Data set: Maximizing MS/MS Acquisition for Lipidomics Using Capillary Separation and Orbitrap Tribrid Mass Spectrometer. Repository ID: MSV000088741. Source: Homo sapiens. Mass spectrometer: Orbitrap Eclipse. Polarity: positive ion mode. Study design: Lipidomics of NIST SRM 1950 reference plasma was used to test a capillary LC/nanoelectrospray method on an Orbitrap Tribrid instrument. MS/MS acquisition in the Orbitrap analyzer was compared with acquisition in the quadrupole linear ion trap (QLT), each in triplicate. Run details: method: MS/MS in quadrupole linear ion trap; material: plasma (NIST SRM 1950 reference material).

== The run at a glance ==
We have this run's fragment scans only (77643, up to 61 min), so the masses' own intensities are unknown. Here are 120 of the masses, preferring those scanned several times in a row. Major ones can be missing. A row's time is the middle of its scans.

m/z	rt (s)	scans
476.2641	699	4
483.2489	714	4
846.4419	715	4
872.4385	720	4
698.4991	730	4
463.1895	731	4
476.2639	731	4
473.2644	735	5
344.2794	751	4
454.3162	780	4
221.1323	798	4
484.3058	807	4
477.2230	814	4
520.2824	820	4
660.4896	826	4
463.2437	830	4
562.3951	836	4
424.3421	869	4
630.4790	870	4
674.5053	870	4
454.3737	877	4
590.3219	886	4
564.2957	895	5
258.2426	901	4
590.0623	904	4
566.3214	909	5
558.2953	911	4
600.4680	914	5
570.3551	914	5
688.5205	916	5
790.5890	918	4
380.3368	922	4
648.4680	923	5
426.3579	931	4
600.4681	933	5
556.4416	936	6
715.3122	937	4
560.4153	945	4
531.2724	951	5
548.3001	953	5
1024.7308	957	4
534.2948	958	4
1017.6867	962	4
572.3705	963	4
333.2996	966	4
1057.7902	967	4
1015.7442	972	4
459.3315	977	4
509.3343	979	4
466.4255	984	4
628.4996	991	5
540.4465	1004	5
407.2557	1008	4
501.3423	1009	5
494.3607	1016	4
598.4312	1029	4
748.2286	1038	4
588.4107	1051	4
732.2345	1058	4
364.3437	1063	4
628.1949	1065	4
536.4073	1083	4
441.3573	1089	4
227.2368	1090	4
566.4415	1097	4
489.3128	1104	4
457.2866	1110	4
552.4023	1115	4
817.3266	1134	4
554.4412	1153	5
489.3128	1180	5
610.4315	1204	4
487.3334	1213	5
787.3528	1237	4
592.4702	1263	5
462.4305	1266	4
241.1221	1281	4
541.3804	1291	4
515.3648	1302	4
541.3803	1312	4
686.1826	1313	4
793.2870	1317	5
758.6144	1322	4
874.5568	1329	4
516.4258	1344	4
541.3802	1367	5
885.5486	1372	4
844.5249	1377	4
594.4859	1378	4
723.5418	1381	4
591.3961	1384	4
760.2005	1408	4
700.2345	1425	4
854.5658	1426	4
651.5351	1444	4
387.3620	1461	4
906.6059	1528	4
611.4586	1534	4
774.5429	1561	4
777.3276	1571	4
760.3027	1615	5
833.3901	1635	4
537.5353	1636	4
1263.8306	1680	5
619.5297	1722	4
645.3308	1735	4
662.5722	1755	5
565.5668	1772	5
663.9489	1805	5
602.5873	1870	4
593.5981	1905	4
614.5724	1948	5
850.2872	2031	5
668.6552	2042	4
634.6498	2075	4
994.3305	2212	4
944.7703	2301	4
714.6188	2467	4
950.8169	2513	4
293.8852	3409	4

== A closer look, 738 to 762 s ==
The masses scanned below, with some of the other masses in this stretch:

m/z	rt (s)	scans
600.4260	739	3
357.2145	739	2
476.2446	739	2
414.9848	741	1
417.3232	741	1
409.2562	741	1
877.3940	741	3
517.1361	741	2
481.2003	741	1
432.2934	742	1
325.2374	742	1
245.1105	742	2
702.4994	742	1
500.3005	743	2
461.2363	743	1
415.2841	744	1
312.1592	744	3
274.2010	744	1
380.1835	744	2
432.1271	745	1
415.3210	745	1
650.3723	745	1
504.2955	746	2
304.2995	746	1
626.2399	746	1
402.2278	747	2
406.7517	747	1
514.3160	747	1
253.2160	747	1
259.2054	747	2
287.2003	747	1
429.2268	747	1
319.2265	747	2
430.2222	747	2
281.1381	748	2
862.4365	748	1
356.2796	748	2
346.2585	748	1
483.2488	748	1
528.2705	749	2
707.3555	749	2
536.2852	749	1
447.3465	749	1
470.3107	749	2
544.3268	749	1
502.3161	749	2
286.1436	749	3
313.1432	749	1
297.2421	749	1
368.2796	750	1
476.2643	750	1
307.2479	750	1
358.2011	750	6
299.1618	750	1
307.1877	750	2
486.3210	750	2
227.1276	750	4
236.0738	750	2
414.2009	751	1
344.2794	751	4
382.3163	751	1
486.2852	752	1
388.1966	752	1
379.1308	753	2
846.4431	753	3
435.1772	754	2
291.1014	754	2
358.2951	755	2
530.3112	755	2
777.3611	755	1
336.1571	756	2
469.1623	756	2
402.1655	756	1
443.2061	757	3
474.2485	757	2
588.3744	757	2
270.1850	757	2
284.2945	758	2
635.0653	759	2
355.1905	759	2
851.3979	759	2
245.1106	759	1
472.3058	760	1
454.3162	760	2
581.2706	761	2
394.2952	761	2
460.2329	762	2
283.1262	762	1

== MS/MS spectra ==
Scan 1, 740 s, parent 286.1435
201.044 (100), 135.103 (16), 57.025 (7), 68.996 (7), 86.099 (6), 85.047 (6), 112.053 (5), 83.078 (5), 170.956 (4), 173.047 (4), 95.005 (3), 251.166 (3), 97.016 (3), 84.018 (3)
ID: Tentative composition C17H20NO3+.

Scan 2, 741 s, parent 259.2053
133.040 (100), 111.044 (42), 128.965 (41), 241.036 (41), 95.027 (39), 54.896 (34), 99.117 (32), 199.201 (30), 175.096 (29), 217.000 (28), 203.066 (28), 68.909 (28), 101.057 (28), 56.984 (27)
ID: Unknown.

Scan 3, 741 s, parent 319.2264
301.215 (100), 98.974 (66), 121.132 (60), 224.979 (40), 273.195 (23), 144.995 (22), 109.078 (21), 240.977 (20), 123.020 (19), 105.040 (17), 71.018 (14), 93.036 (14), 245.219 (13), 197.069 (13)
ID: Tentative composition C20H31O3+.

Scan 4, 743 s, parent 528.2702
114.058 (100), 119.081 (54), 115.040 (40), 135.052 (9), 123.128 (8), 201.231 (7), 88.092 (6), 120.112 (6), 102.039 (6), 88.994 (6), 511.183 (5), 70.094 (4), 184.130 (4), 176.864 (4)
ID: Tentative composition C28H38N3O7+. Much of the strong signal is not assigned to this ion.

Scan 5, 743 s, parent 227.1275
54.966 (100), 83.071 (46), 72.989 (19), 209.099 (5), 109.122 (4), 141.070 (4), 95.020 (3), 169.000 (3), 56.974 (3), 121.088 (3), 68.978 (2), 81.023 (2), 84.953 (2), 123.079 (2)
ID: Tentative composition C12H19O4+. This scan alone may not settle the call. Much of the strong signal is not assigned to this ion.

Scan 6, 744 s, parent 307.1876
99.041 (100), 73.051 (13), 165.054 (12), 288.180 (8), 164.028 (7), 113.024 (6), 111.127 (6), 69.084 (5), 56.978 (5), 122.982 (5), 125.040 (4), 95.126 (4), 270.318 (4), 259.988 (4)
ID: Tentative composition C16H28NaO4+. Confidence 0.57.
Fragment ions: 99.041 C3H8NaO2+

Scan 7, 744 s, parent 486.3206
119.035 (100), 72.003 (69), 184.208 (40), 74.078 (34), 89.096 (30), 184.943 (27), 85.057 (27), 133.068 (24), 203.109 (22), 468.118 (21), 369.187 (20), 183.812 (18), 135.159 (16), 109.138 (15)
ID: No annotation.

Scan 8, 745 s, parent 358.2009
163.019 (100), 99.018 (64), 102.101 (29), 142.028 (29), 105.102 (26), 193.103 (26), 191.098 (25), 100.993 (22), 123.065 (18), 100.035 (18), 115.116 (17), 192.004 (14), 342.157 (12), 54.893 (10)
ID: Composition C21H28NO4+; not identified further. This scan alone may not settle the call. Much of the strong signal is not assigned to this ion.

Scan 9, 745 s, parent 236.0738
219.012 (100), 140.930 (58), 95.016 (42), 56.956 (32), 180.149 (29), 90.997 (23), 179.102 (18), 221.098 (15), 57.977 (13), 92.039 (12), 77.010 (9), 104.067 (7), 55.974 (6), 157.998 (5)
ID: Composition C12H14NO2S+; not identified further. This scan alone may not settle the call. Much of the strong signal is not assigned to this ion.

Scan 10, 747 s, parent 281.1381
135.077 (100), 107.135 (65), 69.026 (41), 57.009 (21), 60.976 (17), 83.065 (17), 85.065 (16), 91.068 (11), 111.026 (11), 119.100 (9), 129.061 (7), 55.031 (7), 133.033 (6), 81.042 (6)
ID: Composition C15H21O5+; not identified further. This scan alone may not settle the call. Much of the strong signal is not assigned to this ion.

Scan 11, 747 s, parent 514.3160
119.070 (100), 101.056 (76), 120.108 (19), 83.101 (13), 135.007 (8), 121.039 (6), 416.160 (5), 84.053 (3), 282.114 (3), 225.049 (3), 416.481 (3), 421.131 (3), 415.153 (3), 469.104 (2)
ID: Tentative composition C30H44NO6+. This scan alone may not settle the call. Much of the strong signal is not assigned to this ion.

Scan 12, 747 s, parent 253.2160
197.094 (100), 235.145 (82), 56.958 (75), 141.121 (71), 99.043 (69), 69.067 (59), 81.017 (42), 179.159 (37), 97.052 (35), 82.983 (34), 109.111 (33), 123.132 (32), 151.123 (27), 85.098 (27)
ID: Tentative composition C16H29O2+. Much of the strong signal is not assigned to this ion.

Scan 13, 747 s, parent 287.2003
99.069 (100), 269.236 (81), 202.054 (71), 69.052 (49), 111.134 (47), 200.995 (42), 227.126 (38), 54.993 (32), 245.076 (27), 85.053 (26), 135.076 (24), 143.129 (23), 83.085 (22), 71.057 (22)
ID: Unknown.

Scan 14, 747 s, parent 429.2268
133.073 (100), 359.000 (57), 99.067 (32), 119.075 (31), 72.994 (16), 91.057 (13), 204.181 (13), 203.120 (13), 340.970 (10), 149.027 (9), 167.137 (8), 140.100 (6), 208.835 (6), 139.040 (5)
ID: Tentative composition C25H33O6+. This scan alone may not settle the call. Much of the strong signal is not assigned to this ion.

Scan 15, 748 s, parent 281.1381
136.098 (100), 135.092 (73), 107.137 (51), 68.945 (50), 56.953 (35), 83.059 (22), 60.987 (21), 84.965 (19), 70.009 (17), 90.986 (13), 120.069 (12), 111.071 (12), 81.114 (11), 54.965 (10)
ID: Composition C15H21O5+; not identified further. This scan alone may not settle the call. Much of the strong signal is not assigned to this ion.

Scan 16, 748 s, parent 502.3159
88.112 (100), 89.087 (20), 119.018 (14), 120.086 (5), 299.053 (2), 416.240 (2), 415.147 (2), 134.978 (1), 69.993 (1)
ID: Ranked ion formulas (unconfirmed): C29H44NO6+ 0.14.

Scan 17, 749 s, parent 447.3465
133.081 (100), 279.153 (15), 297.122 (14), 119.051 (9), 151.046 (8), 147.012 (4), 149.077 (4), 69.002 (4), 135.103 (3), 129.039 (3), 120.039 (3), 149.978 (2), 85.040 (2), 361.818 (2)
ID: Tentative composition C28H47O4+. This scan alone may not settle the call. Much of the strong signal is not assigned to this ion.

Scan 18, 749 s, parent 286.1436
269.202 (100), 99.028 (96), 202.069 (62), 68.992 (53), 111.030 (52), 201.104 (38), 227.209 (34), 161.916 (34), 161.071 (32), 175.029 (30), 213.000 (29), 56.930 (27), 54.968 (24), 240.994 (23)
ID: Composition C17H20NO3+; not identified further. This scan alone may not settle the call. Much of the strong signal is not assigned to this ion.

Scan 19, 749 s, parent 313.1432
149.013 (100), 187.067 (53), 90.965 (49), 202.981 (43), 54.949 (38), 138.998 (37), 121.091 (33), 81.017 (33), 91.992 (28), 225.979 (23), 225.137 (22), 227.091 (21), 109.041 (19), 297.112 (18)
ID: Unassigned.

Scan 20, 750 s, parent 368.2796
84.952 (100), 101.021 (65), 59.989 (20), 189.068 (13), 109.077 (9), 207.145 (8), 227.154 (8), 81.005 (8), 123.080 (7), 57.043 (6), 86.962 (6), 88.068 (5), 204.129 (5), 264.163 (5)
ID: Tentative composition C21H38NO4+. Much of the strong signal is not assigned to this ion.

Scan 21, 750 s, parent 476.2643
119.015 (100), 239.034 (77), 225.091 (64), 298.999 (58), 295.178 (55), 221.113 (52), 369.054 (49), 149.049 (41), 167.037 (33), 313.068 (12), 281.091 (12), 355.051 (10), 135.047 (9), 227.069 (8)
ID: Tentative composition C26H38NO7+. Much of the strong signal is not assigned to this ion.

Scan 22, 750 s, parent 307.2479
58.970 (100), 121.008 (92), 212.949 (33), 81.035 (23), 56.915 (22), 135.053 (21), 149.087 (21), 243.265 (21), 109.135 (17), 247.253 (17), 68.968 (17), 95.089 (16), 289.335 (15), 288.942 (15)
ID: No annotation.

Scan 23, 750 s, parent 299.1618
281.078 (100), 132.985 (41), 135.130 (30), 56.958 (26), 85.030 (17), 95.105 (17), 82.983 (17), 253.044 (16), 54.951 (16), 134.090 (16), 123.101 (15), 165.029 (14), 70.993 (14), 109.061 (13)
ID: Tentative composition C17H24NaO3+. Another ion of the same compound would help confirm this.

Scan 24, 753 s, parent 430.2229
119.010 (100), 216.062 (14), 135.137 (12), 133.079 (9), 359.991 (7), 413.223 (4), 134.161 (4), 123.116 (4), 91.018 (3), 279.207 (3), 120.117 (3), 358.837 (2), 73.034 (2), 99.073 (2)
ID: Tentative composition C24H32NO6+. This scan alone may not settle the call. Much of the strong signal is not assigned to this ion.

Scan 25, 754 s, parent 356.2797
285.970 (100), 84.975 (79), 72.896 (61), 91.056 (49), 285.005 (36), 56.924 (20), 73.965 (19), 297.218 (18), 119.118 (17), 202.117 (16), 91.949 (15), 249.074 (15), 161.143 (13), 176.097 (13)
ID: Tentative composition C20H38NO4+. This scan alone may not settle the call. Much of the strong signal is not assigned to this ion.

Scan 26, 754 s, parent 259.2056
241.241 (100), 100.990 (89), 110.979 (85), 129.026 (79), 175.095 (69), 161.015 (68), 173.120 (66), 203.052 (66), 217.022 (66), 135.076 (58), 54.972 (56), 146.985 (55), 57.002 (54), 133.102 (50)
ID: Tentative composition C18H27O+. Much of the strong signal is not assigned to this ion.

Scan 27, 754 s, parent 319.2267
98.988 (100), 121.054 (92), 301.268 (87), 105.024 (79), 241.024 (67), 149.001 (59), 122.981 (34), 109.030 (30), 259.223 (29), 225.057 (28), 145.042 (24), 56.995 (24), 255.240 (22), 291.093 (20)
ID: Tentative composition C20H31O3+. Much of the strong signal is not assigned to this ion.

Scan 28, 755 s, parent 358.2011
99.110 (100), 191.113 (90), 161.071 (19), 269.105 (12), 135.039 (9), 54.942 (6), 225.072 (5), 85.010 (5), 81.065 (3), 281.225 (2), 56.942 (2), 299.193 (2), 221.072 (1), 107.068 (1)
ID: Composition C21H28NO4+; not identified further. This scan alone may not settle the call. Much of the strong signal is not assigned to this ion.

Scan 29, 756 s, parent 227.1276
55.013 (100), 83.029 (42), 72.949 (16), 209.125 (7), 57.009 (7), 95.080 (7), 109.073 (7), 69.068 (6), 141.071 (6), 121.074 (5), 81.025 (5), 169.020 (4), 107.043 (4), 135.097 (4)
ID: Composition C12H19O4+; not identified further. This scan alone may not settle the call. Much of the strong signal is not assigned to this ion.

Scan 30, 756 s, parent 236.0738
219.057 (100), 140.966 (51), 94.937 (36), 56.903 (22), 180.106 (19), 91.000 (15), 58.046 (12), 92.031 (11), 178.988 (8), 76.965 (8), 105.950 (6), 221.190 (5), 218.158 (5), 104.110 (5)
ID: Composition C12H14NO2S+; not identified further. This scan alone may not settle the call. Much of the strong signal is not assigned to this ion.

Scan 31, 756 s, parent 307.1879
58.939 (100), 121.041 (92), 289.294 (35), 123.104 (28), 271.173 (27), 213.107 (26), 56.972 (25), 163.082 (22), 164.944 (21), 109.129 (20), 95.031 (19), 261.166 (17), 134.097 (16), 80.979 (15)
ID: No annotation.

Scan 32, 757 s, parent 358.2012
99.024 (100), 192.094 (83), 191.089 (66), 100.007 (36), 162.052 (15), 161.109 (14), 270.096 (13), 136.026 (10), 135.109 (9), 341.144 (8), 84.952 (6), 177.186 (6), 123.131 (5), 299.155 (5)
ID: Composition C21H28NO4+; not identified further. This scan alone may not settle the call.

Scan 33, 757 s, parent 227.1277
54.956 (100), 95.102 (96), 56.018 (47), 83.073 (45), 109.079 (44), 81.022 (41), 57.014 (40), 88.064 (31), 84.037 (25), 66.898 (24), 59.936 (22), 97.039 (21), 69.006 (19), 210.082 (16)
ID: Composition C12H19O4+; not identified further. This scan alone may not settle the call. Much of the strong signal is not assigned to this ion.

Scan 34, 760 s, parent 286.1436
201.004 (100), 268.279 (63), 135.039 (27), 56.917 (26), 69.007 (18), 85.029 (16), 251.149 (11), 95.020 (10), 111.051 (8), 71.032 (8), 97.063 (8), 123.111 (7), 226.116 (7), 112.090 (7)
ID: Tentative composition C17H20NO3+. Much of the strong signal is not assigned to this ion.

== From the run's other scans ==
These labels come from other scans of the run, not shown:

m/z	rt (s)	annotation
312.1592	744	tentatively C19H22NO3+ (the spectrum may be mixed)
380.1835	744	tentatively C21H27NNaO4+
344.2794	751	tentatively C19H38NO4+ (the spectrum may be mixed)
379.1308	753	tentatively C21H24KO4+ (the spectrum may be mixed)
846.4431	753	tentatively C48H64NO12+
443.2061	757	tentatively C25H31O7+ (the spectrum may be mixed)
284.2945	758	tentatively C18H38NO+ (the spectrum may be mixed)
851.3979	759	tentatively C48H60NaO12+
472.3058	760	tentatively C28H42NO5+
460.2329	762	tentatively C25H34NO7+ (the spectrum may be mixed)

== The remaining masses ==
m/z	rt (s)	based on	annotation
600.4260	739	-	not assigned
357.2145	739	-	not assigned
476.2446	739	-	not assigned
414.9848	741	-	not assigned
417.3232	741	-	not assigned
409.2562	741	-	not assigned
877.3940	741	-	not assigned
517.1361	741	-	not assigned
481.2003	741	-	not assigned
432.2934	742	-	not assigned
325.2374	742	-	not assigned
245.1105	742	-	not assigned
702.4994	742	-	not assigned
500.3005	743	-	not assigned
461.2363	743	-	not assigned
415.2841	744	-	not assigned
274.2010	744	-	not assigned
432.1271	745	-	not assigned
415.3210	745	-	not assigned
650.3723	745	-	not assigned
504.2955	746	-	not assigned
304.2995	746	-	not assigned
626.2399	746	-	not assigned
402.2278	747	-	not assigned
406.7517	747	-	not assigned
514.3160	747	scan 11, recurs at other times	tentatively C30H44NO6+ (the spectrum may be mixed) (perhaps background, or a peak's tail)
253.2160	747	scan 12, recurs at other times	tentatively C16H29O2+ (the spectrum may be mixed) (perhaps background, or a peak's tail)
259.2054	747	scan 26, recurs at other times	tentatively C18H27O+ (the spectrum may be mixed) (perhaps background, or a peak's tail)
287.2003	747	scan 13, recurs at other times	not assigned (perhaps background, or a peak's tail)
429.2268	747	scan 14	tentatively C25H33O6+ (the spectrum may be mixed)
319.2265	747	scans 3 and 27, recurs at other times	tentatively C20H31O3+ (perhaps background, or a peak's tail)
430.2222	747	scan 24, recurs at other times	tentatively C24H32NO6+ (the spectrum may be mixed) (perhaps background, or a peak's tail)
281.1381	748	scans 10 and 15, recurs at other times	probably C15H21O5+ (the spectrum may be mixed) (perhaps background, or a peak's tail)
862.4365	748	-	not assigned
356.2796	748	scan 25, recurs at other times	tentatively C20H38NO4+ (the spectrum may be mixed) (perhaps background, or a peak's tail)
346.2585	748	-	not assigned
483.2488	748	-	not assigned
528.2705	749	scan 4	tentatively C28H38N3O7+ (the spectrum may be mixed)
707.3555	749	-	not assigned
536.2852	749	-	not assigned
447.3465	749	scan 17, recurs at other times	tentatively C28H47O4+ (the spectrum may be mixed) (perhaps background, or a peak's tail)
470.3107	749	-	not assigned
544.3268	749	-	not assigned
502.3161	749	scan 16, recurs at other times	not assigned (perhaps background, or a peak's tail)
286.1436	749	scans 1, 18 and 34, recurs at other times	tentatively C17H20NO3+ (perhaps background, or a peak's tail)
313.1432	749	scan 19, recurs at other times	not assigned (perhaps background, or a peak's tail)
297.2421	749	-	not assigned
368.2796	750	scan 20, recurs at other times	tentatively C21H38NO4+ (the spectrum may be mixed) (perhaps background, or a peak's tail)
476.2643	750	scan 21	tentatively C26H38NO7+ (the spectrum may be mixed)
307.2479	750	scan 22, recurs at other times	not assigned (perhaps background, or a peak's tail)
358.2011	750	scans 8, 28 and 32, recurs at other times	probably C21H28NO4+ (the spectrum may be mixed) (perhaps background, or a peak's tail)
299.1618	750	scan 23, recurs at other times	tentatively C17H24NaO3+ (perhaps background, or a peak's tail)
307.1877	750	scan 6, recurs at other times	tentatively C16H28NaO4+ (perhaps background, or a peak's tail)
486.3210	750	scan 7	not assigned
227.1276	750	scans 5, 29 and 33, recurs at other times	tentatively C12H19O4+ (the spectrum may be mixed) (perhaps background, or a peak's tail)
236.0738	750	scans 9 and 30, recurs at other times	probably C12H14NO2S+ (the spectrum may be mixed) (perhaps background, or a peak's tail)
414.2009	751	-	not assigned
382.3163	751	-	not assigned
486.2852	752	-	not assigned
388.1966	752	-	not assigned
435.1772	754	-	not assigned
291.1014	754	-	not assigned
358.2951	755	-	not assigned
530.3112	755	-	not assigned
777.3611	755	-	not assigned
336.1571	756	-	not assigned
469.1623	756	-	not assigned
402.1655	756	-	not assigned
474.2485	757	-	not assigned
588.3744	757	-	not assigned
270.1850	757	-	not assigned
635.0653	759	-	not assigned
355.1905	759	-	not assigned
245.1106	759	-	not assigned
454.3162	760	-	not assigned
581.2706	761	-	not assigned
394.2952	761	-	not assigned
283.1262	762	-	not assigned